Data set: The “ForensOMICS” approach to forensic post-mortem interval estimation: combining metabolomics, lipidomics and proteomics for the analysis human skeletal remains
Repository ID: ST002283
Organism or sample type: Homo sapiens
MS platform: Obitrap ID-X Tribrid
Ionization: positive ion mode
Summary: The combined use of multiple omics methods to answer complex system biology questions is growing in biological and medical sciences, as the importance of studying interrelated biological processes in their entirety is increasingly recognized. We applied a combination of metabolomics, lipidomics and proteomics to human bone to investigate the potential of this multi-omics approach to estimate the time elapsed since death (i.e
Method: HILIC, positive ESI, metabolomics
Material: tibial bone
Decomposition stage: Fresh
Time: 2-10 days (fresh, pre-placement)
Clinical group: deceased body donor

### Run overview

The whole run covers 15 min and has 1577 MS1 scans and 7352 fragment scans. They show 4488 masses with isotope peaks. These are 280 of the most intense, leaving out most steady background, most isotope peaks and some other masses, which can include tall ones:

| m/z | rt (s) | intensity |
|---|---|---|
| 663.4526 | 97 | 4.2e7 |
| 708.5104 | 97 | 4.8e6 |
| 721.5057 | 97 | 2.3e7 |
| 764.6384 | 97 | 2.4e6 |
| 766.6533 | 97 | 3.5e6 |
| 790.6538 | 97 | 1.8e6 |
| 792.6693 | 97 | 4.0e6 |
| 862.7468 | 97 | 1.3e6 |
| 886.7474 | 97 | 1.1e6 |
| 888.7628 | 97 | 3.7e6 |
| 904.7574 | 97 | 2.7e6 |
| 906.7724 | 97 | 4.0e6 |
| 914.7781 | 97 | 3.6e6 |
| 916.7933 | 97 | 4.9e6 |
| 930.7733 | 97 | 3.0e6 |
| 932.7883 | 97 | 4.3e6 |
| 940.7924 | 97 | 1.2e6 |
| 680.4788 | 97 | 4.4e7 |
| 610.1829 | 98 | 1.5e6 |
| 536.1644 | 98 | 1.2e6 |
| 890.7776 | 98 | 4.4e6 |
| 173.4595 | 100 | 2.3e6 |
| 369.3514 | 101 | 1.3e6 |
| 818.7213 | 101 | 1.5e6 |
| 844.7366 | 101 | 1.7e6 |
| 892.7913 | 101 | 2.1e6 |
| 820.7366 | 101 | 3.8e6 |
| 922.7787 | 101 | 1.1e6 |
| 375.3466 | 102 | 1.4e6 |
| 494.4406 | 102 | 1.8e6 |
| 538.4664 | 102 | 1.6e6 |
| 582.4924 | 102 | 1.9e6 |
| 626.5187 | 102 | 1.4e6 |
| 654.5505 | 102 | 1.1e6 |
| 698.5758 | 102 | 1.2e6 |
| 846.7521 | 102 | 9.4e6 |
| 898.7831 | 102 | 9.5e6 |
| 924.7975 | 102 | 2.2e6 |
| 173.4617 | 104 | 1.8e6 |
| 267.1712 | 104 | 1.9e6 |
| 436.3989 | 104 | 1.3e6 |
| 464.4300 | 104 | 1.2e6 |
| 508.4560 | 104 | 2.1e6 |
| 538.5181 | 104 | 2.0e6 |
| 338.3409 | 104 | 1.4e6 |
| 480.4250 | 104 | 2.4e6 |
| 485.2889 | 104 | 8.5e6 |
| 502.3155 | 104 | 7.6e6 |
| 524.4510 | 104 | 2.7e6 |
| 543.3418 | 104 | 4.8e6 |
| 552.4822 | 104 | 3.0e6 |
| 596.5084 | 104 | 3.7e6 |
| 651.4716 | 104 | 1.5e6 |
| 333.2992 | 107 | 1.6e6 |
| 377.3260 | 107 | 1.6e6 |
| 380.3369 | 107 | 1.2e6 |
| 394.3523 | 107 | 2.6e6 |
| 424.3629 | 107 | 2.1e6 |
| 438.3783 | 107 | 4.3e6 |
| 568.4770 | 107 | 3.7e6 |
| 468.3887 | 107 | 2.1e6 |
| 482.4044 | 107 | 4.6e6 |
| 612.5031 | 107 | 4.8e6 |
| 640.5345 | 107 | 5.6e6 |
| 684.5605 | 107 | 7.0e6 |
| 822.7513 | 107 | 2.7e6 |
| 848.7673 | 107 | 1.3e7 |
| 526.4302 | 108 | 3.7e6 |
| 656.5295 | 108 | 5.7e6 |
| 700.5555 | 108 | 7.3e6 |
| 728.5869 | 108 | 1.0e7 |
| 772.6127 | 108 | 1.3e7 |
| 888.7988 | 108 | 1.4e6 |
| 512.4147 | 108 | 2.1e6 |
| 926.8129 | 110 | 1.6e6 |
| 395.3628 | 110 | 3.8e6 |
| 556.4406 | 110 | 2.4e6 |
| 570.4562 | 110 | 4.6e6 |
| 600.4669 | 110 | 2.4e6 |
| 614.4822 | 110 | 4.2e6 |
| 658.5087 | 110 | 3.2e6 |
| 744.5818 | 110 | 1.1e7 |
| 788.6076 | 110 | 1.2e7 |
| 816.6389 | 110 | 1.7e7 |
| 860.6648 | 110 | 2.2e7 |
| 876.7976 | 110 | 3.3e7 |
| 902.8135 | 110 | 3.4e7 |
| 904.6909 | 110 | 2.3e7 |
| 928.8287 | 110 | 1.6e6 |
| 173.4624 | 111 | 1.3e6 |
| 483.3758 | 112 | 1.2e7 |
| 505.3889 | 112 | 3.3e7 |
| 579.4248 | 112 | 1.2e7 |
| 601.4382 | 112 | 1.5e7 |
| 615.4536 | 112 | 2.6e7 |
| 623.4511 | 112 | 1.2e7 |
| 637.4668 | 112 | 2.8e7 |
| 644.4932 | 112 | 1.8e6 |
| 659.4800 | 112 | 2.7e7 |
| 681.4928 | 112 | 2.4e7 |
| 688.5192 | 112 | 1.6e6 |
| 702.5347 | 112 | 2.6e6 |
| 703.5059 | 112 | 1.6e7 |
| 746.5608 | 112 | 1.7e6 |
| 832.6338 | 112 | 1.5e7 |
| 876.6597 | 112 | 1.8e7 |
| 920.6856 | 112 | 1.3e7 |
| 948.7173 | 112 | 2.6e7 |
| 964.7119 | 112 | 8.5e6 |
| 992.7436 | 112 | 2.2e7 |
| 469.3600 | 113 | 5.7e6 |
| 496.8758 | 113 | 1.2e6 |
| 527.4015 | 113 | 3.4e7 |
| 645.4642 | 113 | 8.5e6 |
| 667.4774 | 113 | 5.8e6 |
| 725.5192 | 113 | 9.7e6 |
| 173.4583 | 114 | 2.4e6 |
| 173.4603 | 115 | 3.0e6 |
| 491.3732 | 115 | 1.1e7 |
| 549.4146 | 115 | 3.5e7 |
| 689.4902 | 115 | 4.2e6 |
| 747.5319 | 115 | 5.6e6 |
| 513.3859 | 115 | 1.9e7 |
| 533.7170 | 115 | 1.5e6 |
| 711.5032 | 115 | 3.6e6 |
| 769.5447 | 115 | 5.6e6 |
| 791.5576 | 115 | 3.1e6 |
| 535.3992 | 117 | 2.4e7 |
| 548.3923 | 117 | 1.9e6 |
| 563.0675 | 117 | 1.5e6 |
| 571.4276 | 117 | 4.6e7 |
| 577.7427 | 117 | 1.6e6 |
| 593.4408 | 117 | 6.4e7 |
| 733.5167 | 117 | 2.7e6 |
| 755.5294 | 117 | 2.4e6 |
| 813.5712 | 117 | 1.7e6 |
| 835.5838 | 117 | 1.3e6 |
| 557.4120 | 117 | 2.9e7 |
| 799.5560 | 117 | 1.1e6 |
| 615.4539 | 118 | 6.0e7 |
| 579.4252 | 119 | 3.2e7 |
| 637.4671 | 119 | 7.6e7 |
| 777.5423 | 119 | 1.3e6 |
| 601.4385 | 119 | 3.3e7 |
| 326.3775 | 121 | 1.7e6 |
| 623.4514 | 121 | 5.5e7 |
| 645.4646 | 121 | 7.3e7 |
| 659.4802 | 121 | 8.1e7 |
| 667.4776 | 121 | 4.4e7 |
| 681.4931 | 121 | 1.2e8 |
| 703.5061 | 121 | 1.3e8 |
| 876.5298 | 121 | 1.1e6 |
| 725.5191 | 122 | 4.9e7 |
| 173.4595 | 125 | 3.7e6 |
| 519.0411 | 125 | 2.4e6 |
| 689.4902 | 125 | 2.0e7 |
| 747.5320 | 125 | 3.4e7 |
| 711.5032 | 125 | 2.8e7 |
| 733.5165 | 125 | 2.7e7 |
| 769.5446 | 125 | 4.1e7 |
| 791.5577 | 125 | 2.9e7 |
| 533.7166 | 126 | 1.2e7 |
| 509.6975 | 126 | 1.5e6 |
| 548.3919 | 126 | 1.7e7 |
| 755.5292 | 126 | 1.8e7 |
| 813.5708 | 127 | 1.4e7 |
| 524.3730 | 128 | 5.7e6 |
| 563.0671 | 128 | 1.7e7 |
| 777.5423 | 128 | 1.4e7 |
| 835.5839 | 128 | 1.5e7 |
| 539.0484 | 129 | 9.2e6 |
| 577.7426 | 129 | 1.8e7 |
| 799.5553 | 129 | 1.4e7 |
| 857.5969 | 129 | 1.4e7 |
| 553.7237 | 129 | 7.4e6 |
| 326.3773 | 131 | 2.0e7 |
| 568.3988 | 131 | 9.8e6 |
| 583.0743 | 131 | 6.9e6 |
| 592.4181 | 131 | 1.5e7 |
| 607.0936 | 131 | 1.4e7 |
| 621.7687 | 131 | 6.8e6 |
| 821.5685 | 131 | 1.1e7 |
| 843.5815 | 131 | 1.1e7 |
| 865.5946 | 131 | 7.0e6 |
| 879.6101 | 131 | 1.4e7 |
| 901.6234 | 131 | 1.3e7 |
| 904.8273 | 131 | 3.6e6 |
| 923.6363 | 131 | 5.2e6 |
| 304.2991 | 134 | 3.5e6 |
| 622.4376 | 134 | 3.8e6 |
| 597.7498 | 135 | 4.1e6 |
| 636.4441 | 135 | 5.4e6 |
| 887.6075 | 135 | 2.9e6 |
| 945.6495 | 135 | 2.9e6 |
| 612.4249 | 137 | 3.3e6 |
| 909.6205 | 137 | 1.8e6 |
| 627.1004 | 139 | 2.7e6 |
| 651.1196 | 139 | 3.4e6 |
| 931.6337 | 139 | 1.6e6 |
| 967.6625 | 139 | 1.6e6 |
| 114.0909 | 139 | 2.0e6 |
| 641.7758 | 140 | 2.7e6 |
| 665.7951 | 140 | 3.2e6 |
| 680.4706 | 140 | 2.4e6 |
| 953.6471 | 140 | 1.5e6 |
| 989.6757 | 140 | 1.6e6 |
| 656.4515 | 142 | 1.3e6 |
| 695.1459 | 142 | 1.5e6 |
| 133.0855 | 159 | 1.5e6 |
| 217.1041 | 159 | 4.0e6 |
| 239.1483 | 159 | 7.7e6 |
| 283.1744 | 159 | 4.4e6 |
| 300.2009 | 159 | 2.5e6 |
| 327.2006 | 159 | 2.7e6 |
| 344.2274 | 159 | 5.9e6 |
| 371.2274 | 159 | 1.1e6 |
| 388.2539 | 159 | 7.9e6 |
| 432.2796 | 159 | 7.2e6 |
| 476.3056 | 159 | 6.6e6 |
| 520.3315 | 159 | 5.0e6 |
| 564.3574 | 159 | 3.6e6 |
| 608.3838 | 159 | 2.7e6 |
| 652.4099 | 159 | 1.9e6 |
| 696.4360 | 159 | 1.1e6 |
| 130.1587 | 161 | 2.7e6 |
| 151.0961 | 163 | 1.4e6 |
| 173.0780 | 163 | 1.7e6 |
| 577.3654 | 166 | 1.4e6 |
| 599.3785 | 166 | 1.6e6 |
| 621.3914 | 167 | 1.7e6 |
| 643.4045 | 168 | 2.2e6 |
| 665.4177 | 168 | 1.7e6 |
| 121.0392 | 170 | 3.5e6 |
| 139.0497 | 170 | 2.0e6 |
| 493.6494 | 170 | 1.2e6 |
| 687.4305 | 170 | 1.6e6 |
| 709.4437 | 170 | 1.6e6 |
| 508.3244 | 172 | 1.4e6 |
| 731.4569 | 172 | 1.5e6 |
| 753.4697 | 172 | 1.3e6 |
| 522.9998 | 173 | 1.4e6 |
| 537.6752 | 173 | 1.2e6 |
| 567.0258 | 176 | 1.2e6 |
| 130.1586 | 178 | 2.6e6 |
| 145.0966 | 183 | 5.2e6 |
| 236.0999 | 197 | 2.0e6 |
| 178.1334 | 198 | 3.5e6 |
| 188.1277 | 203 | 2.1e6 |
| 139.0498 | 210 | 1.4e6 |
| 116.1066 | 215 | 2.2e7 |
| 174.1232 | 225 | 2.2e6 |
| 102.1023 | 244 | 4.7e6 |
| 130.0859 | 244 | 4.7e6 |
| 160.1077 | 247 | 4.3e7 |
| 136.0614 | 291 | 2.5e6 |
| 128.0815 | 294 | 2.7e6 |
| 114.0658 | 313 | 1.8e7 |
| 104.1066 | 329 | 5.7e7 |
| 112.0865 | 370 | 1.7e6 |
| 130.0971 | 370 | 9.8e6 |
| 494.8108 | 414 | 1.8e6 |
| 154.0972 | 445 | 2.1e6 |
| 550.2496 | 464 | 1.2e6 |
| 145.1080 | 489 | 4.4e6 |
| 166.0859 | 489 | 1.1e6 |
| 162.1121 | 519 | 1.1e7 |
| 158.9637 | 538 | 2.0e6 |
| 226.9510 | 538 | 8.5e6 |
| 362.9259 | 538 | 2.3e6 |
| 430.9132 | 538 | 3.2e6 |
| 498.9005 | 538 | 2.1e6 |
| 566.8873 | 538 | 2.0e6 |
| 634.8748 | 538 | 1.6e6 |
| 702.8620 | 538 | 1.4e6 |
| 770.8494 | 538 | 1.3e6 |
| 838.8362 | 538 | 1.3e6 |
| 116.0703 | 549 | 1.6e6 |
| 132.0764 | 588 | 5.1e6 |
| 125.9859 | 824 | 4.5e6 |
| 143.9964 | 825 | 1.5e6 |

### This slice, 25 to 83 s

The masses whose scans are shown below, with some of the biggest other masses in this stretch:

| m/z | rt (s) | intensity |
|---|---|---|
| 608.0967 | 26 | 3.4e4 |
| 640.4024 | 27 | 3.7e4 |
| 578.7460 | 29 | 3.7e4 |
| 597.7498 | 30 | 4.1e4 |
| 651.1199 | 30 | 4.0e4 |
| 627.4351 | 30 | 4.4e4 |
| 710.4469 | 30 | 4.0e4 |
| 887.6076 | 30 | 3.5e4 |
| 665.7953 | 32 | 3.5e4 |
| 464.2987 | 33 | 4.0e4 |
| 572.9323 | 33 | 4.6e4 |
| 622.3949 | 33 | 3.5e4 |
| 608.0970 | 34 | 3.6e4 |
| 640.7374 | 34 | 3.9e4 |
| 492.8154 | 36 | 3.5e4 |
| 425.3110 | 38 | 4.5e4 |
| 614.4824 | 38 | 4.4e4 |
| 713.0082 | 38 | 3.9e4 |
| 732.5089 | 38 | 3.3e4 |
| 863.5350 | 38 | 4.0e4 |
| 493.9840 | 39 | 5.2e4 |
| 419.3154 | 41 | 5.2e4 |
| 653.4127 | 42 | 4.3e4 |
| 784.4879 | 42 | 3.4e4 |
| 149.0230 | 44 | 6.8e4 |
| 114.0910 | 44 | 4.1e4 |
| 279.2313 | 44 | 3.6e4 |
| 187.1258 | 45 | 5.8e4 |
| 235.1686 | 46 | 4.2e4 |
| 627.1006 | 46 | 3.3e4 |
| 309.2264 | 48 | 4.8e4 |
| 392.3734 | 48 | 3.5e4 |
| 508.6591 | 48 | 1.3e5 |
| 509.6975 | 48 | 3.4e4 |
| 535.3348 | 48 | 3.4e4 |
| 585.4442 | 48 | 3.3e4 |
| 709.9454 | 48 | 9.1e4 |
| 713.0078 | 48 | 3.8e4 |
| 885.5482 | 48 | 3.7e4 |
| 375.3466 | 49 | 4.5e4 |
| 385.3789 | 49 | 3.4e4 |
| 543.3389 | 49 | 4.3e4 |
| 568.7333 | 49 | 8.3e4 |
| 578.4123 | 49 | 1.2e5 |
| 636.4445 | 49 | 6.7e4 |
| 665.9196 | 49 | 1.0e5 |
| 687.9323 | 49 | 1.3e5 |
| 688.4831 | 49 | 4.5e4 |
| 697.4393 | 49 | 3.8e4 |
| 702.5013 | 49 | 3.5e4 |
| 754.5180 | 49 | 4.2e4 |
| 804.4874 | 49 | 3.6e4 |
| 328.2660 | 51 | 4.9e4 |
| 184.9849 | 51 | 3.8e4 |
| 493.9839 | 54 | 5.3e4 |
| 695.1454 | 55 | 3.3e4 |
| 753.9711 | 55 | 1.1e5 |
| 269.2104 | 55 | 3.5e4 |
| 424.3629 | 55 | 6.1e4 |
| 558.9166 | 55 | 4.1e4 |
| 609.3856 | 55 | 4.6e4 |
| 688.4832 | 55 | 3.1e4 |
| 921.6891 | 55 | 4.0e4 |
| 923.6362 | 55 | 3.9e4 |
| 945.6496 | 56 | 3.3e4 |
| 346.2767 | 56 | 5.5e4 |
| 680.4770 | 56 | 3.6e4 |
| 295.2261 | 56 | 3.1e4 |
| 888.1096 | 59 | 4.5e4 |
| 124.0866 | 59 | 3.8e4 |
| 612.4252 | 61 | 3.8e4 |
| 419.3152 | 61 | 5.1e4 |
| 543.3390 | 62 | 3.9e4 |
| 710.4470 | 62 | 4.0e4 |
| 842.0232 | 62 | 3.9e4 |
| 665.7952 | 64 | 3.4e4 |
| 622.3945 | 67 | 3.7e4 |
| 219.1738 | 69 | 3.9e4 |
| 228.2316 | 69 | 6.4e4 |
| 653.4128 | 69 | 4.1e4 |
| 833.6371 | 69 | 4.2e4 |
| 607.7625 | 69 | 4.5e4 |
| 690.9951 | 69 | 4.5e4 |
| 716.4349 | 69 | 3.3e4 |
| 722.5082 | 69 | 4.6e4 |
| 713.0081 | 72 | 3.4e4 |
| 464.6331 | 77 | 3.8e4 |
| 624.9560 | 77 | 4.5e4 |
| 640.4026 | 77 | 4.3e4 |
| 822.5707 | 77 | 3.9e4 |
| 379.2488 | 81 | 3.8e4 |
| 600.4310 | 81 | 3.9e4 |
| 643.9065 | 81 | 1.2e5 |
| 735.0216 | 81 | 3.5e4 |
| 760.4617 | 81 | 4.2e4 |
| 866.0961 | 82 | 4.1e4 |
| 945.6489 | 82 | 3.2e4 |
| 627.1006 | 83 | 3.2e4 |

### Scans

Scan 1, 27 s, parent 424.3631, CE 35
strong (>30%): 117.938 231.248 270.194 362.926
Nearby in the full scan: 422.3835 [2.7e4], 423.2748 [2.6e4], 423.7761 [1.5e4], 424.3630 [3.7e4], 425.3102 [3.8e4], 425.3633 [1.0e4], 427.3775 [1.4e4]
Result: The ion is C22H50NO6+. This scan alone may not settle the call. Some main peaks are unassigned, so the spectrum may be mixed.

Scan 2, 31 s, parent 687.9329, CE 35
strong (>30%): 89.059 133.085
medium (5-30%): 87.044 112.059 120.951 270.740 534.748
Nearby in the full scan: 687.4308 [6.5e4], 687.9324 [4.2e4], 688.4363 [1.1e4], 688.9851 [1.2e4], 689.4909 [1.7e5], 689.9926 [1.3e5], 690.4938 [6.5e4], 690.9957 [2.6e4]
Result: No annotation. The spectrum may be mixed.

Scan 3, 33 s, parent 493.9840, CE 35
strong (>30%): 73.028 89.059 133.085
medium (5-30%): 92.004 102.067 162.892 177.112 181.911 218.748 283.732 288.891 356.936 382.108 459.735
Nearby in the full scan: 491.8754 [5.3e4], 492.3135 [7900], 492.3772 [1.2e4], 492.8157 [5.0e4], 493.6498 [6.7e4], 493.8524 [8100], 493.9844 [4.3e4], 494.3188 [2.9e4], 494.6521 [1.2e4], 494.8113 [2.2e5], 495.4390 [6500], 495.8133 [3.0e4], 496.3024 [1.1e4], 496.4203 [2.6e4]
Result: No confident match or formula. The spectrum may be mixed.

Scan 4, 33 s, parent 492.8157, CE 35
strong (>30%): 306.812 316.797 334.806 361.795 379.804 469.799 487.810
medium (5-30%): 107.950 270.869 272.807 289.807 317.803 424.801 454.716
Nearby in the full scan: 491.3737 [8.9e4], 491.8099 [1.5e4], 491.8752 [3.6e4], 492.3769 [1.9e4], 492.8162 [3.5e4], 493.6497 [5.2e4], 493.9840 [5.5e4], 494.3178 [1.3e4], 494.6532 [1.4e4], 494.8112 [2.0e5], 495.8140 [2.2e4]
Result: Reads as inorganic or metal-containing ion. Estimated probability 0.80.

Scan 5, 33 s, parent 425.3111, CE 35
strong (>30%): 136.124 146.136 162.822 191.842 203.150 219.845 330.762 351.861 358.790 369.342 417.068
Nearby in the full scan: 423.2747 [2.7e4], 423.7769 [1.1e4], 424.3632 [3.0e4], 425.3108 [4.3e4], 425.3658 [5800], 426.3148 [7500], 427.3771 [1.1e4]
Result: Tentative composition C21H45O8+. This scan alone may not settle the call. Some main peaks are unassigned, so the spectrum may be mixed.

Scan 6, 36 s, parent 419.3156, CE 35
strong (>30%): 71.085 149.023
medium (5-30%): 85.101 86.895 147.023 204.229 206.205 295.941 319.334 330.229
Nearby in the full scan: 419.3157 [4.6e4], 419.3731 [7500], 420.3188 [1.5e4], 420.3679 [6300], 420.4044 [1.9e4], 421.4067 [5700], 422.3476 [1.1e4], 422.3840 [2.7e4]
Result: Likely Diisononyl phthalate, CC(C)CCCCCCOC(=O)c1ccccc1C(=O)OCCCCCCC(C)C or a close isomer (C26H42O4, [M+H]+). Estimated probability 0.80. Likely class: Benzene and substituted derivatives.
Peak formulas, by exact mass: 319.334 C23H43+; 149.023 C8H5O3+; 85.101 C6H13+; 71.085 C5H11+
Candidates for C26H42O4 [M+H]+, with the chance of each: Diisononyl phthalate, CC(C)CCCCCCOC(=O)c1ccccc1C(=O)OCCCCCCC(C)C (33%); Bis(3,5,5-trimethylhexyl) phthalate, CC(CCOC(=O)c1ccccc1C(=O)OCCC(C)CC(C)(C)C)CC(C)(C)C (9%); bis(2,4-dimethylheptyl) benzene-1,2-dicarboxylate, CCCC(C)CC(C)COC(=O)c1ccccc1C(=O)OCC(C)CC(C)CCC (5%); Dinonyl phthalate, CCCCCCCCCOC(=O)c1ccccc1C(=O)OCCCCCCCCC (4%); something else (49%)

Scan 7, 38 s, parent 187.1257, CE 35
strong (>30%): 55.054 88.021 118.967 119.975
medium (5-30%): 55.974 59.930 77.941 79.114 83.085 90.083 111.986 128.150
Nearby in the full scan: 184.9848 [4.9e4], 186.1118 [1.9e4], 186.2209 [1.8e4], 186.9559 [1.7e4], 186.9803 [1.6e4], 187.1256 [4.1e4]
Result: The ion is C9H19N2S+. This scan alone may not settle the call. Some main peaks are unassigned, so the spectrum may be mixed.

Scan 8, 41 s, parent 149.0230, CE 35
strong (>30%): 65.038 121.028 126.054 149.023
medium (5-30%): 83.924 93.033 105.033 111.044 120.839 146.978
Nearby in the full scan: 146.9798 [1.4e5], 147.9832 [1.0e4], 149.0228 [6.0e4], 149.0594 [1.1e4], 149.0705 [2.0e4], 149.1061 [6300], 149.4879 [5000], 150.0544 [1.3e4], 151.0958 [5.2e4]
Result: The ion is C8H5O3+. Estimated probability 1.00.
Peak formulas, by exact mass: 149.023 C8H5O3+ precursor; 121.028 C7H5O2+; 105.033 C7H5O+; 93.033 C6H5O+; 65.038 C5H5+

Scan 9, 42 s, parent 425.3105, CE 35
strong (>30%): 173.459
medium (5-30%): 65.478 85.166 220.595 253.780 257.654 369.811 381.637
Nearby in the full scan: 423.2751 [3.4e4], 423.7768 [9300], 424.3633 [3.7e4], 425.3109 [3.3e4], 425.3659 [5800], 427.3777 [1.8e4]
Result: Tentative composition C21H45O8+. This scan alone may not settle the call. Some main peaks are unassigned, so the spectrum may be mixed.

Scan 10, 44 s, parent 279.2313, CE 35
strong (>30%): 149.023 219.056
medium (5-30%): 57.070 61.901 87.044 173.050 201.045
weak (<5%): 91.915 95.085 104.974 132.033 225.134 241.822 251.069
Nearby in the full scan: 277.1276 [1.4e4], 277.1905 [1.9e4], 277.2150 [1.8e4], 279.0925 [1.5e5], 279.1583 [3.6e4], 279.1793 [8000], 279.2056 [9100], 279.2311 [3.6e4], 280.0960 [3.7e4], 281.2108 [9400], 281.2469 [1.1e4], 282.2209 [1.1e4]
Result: Tentative composition C18H31O2+. This ion alone may not settle the call. Some main peaks are unassigned, so the spectrum may be mixed. The spectrum may be mixed.

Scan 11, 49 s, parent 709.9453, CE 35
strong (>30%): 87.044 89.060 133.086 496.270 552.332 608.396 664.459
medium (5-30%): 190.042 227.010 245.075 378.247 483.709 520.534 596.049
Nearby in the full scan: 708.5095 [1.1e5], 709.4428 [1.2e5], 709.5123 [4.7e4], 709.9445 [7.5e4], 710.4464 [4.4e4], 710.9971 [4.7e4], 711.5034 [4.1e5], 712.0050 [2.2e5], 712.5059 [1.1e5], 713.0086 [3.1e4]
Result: No annotation. The spectrum may be mixed.

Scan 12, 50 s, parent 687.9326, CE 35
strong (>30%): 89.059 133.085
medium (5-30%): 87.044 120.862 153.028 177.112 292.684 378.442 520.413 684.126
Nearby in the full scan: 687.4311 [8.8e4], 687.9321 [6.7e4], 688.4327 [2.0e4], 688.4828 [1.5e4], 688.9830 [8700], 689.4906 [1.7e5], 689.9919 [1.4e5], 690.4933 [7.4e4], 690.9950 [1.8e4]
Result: Unknown. The spectrum may be mixed.

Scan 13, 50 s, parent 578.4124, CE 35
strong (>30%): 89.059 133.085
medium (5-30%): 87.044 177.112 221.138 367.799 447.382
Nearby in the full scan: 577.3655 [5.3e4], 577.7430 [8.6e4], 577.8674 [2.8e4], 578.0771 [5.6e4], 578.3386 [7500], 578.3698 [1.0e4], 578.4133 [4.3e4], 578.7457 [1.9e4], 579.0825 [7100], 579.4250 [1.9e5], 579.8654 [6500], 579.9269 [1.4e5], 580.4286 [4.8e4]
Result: Unassigned. The spectrum may be mixed.

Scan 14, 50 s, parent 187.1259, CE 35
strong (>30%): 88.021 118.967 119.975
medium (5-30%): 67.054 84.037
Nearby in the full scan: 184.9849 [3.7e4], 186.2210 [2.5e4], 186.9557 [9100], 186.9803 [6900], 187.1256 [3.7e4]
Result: The ion is C9H19N2S+. This scan alone may not settle the call. Some main peaks are unassigned, so the spectrum may be mixed.

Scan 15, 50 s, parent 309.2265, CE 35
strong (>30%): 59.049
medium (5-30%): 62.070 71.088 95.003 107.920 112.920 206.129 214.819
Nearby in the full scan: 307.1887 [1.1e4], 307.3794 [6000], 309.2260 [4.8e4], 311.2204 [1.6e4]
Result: [M+H]+ of C15H32O6; best candidate, uncertain: PPG (5), CC(O)COC(C)COC(C)COC(C)COC(C)CO. Some main peaks are unassigned, so the spectrum may be mixed.

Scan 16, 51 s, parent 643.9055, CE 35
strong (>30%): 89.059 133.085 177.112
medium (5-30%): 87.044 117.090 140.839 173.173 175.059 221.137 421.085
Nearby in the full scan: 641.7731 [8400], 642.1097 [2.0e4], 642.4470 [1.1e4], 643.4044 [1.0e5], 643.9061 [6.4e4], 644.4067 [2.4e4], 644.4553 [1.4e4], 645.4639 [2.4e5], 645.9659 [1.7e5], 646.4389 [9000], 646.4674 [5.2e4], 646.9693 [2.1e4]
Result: No annotation. The spectrum may be mixed.

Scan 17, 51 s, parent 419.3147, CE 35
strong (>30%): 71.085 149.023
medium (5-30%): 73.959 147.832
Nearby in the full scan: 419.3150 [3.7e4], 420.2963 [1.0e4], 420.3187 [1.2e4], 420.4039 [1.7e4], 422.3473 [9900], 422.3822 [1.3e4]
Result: Likely formula C26H42O4 ([M+H]+, ion C26H43O4+). Estimated probability 0.77.
Peak formulas, by exact mass: 149.023 C8H5O3+; 71.085 C5H11+

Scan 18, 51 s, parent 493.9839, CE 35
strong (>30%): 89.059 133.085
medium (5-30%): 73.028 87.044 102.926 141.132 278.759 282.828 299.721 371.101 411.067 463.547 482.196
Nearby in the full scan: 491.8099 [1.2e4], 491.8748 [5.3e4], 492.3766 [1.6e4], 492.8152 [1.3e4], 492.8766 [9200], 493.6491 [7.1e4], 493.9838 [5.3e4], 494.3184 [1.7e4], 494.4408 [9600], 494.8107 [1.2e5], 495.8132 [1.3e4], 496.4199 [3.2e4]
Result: Unknown. The spectrum may be mixed.

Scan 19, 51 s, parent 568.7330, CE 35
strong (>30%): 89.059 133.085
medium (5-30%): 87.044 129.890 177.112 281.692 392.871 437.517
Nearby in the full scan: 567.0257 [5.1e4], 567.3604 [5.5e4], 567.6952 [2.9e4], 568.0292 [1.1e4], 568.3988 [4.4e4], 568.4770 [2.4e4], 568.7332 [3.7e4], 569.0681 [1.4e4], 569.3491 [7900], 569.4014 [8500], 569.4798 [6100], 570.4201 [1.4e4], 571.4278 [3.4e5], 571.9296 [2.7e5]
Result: No confident match or formula. The spectrum may be mixed.

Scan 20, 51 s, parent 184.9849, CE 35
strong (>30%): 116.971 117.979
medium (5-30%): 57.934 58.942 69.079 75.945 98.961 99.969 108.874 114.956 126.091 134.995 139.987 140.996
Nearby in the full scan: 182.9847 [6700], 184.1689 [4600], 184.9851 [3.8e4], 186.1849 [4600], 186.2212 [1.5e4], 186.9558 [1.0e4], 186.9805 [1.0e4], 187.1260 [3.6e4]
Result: Reads as inorganic or metal-containing ion. Estimated probability 0.80.

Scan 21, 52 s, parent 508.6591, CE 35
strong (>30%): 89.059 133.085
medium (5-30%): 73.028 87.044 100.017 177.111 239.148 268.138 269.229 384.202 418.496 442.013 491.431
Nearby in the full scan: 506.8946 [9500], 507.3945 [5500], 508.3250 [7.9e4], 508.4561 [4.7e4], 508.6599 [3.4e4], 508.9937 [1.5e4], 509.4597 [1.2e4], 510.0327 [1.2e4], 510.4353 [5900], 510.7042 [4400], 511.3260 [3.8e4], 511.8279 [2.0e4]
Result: No confident match or formula. The spectrum may be mixed.

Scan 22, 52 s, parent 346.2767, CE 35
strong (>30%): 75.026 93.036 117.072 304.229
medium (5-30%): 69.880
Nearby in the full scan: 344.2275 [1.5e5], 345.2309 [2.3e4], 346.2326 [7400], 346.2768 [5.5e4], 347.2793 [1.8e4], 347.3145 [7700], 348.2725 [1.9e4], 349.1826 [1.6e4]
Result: Ranked ion formulas (unconfirmed): C19H40NO2S+ 0.72. Top candidate: [M+H]+ of C19H39NO2S. Under C19H40NO2S+: assigned product ions: 304.229 C16H34NO2S+, 117.072 C6H13S+, 93.036 C3H9OS+, 75.026 C3H7S+. Neutral losses: C3H6 to 304.229.

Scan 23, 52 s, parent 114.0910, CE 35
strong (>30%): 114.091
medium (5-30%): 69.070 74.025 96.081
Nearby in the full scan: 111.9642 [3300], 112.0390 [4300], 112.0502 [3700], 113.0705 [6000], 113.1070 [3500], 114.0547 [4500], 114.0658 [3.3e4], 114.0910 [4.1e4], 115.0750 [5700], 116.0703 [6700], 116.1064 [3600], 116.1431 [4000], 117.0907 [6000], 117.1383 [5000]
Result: Likely formula C6H11NO ([M+H]+, ion C6H12NO+). Estimated probability 0.77.
Peak formulas, by exact mass: 114.091 C6H12NO+ precursor; 96.081 C6H10N+; 69.070 C5H9+
Candidates for C6H11NO [M+H]+, with the chance of each: Caprolactam, OC1=NCCCCC1 (34%); 2-amino-1-(2-methylcyclopropyl)ethanone, CC1CC1C(=O)CN (7%); Cyclohexanone oxime, ON=C1CCCCC1 (5%); something else (54%)

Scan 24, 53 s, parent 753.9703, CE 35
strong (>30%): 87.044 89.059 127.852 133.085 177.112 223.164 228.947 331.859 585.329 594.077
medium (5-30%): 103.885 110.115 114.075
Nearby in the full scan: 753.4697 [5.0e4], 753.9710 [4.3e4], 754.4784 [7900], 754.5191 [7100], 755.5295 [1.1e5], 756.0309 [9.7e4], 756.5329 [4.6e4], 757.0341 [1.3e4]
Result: Unassigned. The spectrum may be mixed.

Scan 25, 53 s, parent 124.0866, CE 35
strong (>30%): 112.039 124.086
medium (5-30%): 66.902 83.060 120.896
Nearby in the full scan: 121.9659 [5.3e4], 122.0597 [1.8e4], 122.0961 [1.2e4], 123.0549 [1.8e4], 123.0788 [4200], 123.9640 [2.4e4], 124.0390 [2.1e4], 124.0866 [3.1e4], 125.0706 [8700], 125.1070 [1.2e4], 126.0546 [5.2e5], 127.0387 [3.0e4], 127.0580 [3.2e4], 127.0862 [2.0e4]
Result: Tentative composition C6H10N3+. This scan alone may not settle the call. The spectrum may be mixed.

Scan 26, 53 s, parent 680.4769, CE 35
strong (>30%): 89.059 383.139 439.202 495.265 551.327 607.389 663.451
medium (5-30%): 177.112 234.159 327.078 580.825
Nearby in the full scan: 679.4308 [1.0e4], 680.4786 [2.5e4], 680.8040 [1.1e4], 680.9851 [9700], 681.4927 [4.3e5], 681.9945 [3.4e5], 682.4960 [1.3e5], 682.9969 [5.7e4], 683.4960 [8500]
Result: [M+NH4]+ of C42H63O4P; best candidate, uncertain: Tris(2,4-di-tert-butylphenyl)phosphate, CC(C)(C)c1ccc(OP(=O)(Oc2ccc(C(C)(C)C)cc2C(C)(C)C)Oc2ccc(C(C)(C)C)cc2C(C)(C)C)c(C(C)(C)C)c1. Estimated probability 0.60.
Peak formulas, by exact mass: 663.451 C42H64O4P+; 607.389 C38H56O4P+; 551.327 C34H48O4P+; 495.265 C30H40O4P+; 439.202 C26H32O4P+; 383.139 C22H24O4P+
Candidates for C42H63O4P [M+NH4]+, with the chance of each: Tris(2,4-di-tert-butylphenyl)phosphate, CC(C)(C)c1ccc(OP(=O)(Oc2ccc(C(C)(C)C)cc2C(C)(C)C)Oc2ccc(C(C)(C)C)cc2C(C)(C)C)c(C(C)(C)C)c1 (60%); something else (40%)

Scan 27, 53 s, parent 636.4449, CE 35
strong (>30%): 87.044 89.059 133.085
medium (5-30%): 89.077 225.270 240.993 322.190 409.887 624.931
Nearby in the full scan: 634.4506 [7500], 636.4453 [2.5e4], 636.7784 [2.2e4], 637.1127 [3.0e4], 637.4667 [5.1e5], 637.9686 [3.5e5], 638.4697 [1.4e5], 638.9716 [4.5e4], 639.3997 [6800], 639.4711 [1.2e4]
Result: Ranked ion formulas (unconfirmed): C36H62NO8+ 0.30.

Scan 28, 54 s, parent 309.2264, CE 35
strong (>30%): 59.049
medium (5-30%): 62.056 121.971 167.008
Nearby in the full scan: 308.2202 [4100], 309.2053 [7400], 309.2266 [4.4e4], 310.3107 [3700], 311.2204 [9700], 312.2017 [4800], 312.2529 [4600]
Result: [M+H]+ of C15H32O6; best candidate, uncertain: PPG (5), CC(O)COC(C)COC(C)COC(C)COC(C)CO. Estimated probability 0.67.
Peak formulas, by exact mass: 59.049 C3H7O+
Candidates for C15H32O6 [M+H]+, with the chance of each: PPG (5), CC(O)COC(C)COC(C)COC(C)COC(C)CO (67%); something else (33%)

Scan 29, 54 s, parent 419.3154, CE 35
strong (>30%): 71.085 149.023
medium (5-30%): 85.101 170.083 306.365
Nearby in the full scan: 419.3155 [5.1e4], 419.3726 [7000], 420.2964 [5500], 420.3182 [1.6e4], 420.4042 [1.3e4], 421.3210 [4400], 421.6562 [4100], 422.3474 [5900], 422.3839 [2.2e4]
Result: Likely formula C26H42O4 ([M+H]+, ion C26H43O4+). Estimated probability 0.71. Likely class: Benzene and substituted derivatives.
Peak formulas, by exact mass: 149.023 C8H5O3+; 85.101 C6H13+; 71.085 C5H11+

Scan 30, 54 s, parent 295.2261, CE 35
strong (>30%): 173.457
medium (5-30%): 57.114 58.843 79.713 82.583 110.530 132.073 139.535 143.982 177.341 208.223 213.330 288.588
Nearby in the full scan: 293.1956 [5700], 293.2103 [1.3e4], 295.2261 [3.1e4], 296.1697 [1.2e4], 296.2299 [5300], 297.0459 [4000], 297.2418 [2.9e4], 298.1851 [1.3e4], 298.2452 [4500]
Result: The ion is C18H31O3+. This scan alone may not settle the call. Some main peaks are unassigned, so the spectrum may be mixed.

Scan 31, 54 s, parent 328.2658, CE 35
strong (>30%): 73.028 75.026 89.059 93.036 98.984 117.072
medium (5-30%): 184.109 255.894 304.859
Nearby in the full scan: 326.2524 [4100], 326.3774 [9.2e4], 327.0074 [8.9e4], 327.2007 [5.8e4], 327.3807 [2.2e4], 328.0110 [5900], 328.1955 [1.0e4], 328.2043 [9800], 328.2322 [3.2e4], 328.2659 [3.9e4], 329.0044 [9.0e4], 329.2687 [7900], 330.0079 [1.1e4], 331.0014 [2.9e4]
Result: No confident match or formula. The spectrum may be mixed.

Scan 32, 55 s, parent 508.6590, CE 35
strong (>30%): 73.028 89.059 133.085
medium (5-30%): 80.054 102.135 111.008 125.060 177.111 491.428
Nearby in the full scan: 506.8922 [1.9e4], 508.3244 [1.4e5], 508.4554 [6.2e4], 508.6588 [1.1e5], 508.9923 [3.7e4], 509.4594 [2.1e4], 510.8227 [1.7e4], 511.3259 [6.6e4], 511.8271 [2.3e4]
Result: Unassigned. The spectrum may be mixed.

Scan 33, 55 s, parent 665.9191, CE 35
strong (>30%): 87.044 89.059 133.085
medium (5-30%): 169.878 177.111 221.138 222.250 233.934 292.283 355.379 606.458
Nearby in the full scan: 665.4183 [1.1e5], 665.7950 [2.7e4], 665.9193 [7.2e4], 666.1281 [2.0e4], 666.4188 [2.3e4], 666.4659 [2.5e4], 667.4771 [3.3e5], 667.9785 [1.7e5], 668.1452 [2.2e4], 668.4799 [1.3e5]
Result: Unassigned. The spectrum may be mixed.

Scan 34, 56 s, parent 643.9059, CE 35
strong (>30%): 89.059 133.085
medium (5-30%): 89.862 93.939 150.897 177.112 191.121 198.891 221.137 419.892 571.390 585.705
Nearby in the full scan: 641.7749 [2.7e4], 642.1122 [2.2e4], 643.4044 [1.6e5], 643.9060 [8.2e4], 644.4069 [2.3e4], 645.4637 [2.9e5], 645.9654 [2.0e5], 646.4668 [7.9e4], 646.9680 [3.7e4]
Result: No confident match or formula. The spectrum may be mixed.

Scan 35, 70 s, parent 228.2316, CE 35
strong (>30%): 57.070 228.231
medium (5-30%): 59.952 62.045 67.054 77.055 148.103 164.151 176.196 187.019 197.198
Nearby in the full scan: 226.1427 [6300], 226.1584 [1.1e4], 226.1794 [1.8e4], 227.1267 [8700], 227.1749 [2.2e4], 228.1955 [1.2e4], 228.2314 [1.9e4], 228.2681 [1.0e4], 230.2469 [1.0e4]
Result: Tentative composition C14H30NO+. The spectrum may be mixed.

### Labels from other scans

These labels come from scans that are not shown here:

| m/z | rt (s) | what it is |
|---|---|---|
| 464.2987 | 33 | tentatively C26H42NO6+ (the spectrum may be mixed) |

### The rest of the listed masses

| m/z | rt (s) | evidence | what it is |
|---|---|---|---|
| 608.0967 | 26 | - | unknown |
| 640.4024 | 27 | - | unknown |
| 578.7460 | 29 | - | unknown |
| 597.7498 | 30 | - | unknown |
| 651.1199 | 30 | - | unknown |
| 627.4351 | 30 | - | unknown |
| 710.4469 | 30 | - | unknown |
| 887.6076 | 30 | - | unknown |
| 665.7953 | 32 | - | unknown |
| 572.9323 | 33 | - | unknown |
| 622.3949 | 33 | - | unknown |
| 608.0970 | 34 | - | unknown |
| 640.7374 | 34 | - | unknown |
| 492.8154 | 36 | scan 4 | probably an inorganic or metal-containing ion |
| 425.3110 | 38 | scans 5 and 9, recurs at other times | tentatively C21H45O8+ (the spectrum may be mixed) (perhaps background, or a peak's tail) |
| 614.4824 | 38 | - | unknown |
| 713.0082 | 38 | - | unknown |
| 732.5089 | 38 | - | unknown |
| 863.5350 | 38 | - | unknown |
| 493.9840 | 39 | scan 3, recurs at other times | unknown (perhaps background, or a peak's tail) |
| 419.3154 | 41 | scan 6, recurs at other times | likely Diisononyl phthalate or an isomer, C26H42O4 [M+H]+, usually a lab contaminant (perhaps background, or a peak's tail) |
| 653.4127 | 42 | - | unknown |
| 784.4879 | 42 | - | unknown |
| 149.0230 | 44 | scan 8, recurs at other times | C8H5O3+ (perhaps background, or a peak's tail) |
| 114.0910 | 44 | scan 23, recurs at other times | probably C6H11NO [M+H]+ (perhaps background, or a peak's tail) |
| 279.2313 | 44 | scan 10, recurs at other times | tentatively C18H31O2+ (the spectrum may be mixed) (perhaps background, or a peak's tail) |
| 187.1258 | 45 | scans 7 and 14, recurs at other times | probably C9H19N2S+ (the spectrum may be mixed) (perhaps background, or a peak's tail) |
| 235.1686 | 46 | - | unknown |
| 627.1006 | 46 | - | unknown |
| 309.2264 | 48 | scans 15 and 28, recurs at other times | tentatively PPG (5), C15H32O6 [M+H]+ (the spectrum may be mixed), usually a lab contaminant (perhaps background, or a peak's tail) |
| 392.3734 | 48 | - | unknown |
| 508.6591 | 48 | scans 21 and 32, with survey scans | probably an isotope peak of 508.3245 |
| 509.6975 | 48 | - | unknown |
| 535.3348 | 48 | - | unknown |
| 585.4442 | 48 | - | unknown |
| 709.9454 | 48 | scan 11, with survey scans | probably an isotope peak of 709.4437 |
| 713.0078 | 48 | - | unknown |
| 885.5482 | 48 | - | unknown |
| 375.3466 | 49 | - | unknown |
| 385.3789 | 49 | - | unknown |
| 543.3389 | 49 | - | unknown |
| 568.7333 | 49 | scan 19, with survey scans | probably an isotope peak of 568.3989 |
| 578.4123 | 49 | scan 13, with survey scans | probably an isotope peak of 578.0772 |
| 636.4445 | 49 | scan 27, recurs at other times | unknown (perhaps background, or a peak's tail) |
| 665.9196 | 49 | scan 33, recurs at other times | unknown (perhaps background, or a peak's tail) |
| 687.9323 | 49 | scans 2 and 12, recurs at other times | unknown (perhaps background, or a peak's tail) |
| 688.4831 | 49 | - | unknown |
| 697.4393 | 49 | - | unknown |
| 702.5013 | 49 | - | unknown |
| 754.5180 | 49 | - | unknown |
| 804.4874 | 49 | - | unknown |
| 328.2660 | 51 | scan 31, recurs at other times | unknown (perhaps background, or a peak's tail) |
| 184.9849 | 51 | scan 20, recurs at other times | probably an inorganic or metal-containing ion (perhaps background, or a peak's tail) |
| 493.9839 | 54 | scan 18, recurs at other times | unknown (perhaps background, or a peak's tail) |
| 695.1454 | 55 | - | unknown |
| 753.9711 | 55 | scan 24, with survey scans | probably an isotope peak of 753.4697 |
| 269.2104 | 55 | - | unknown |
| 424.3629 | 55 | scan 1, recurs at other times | probably C22H50NO6+ (the spectrum may be mixed) (perhaps background, or a peak's tail) |
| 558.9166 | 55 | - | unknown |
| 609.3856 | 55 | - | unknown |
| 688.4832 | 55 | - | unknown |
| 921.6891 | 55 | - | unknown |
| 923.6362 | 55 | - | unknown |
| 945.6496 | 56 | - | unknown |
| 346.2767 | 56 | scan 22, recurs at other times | unknown (perhaps background, or a peak's tail) |
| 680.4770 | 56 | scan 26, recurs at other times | tentatively Tris(2,4-di-tert-butylphenyl)phosphate, C42H63O4P [M+NH4]+, usually a lab contaminant (perhaps background, or a peak's tail) |
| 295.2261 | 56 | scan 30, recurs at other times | probably C18H31O3+ (the spectrum may be mixed) (perhaps background, or a peak's tail) |
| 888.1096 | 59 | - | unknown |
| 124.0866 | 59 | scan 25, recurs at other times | tentatively C6H10N3+ (the spectrum may be mixed) (perhaps background, or a peak's tail) |
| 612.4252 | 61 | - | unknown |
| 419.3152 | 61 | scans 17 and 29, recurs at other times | probably C26H42O4 [M+H]+ (perhaps background, or a peak's tail) |
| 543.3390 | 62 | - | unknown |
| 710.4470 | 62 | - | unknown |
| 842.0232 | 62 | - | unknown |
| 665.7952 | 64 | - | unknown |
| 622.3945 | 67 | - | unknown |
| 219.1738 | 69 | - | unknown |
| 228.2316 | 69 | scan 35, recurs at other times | tentatively C14H30NO+ (the spectrum may be mixed) (perhaps background, or a peak's tail) |
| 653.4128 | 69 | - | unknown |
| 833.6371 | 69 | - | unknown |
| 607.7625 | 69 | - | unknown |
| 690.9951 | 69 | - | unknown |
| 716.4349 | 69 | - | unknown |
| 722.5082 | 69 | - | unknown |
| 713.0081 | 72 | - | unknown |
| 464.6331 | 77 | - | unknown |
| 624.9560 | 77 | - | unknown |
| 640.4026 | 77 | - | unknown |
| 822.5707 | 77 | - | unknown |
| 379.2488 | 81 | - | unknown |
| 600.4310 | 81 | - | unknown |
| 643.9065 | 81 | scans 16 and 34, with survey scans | probably an isotope peak of 643.4047 |
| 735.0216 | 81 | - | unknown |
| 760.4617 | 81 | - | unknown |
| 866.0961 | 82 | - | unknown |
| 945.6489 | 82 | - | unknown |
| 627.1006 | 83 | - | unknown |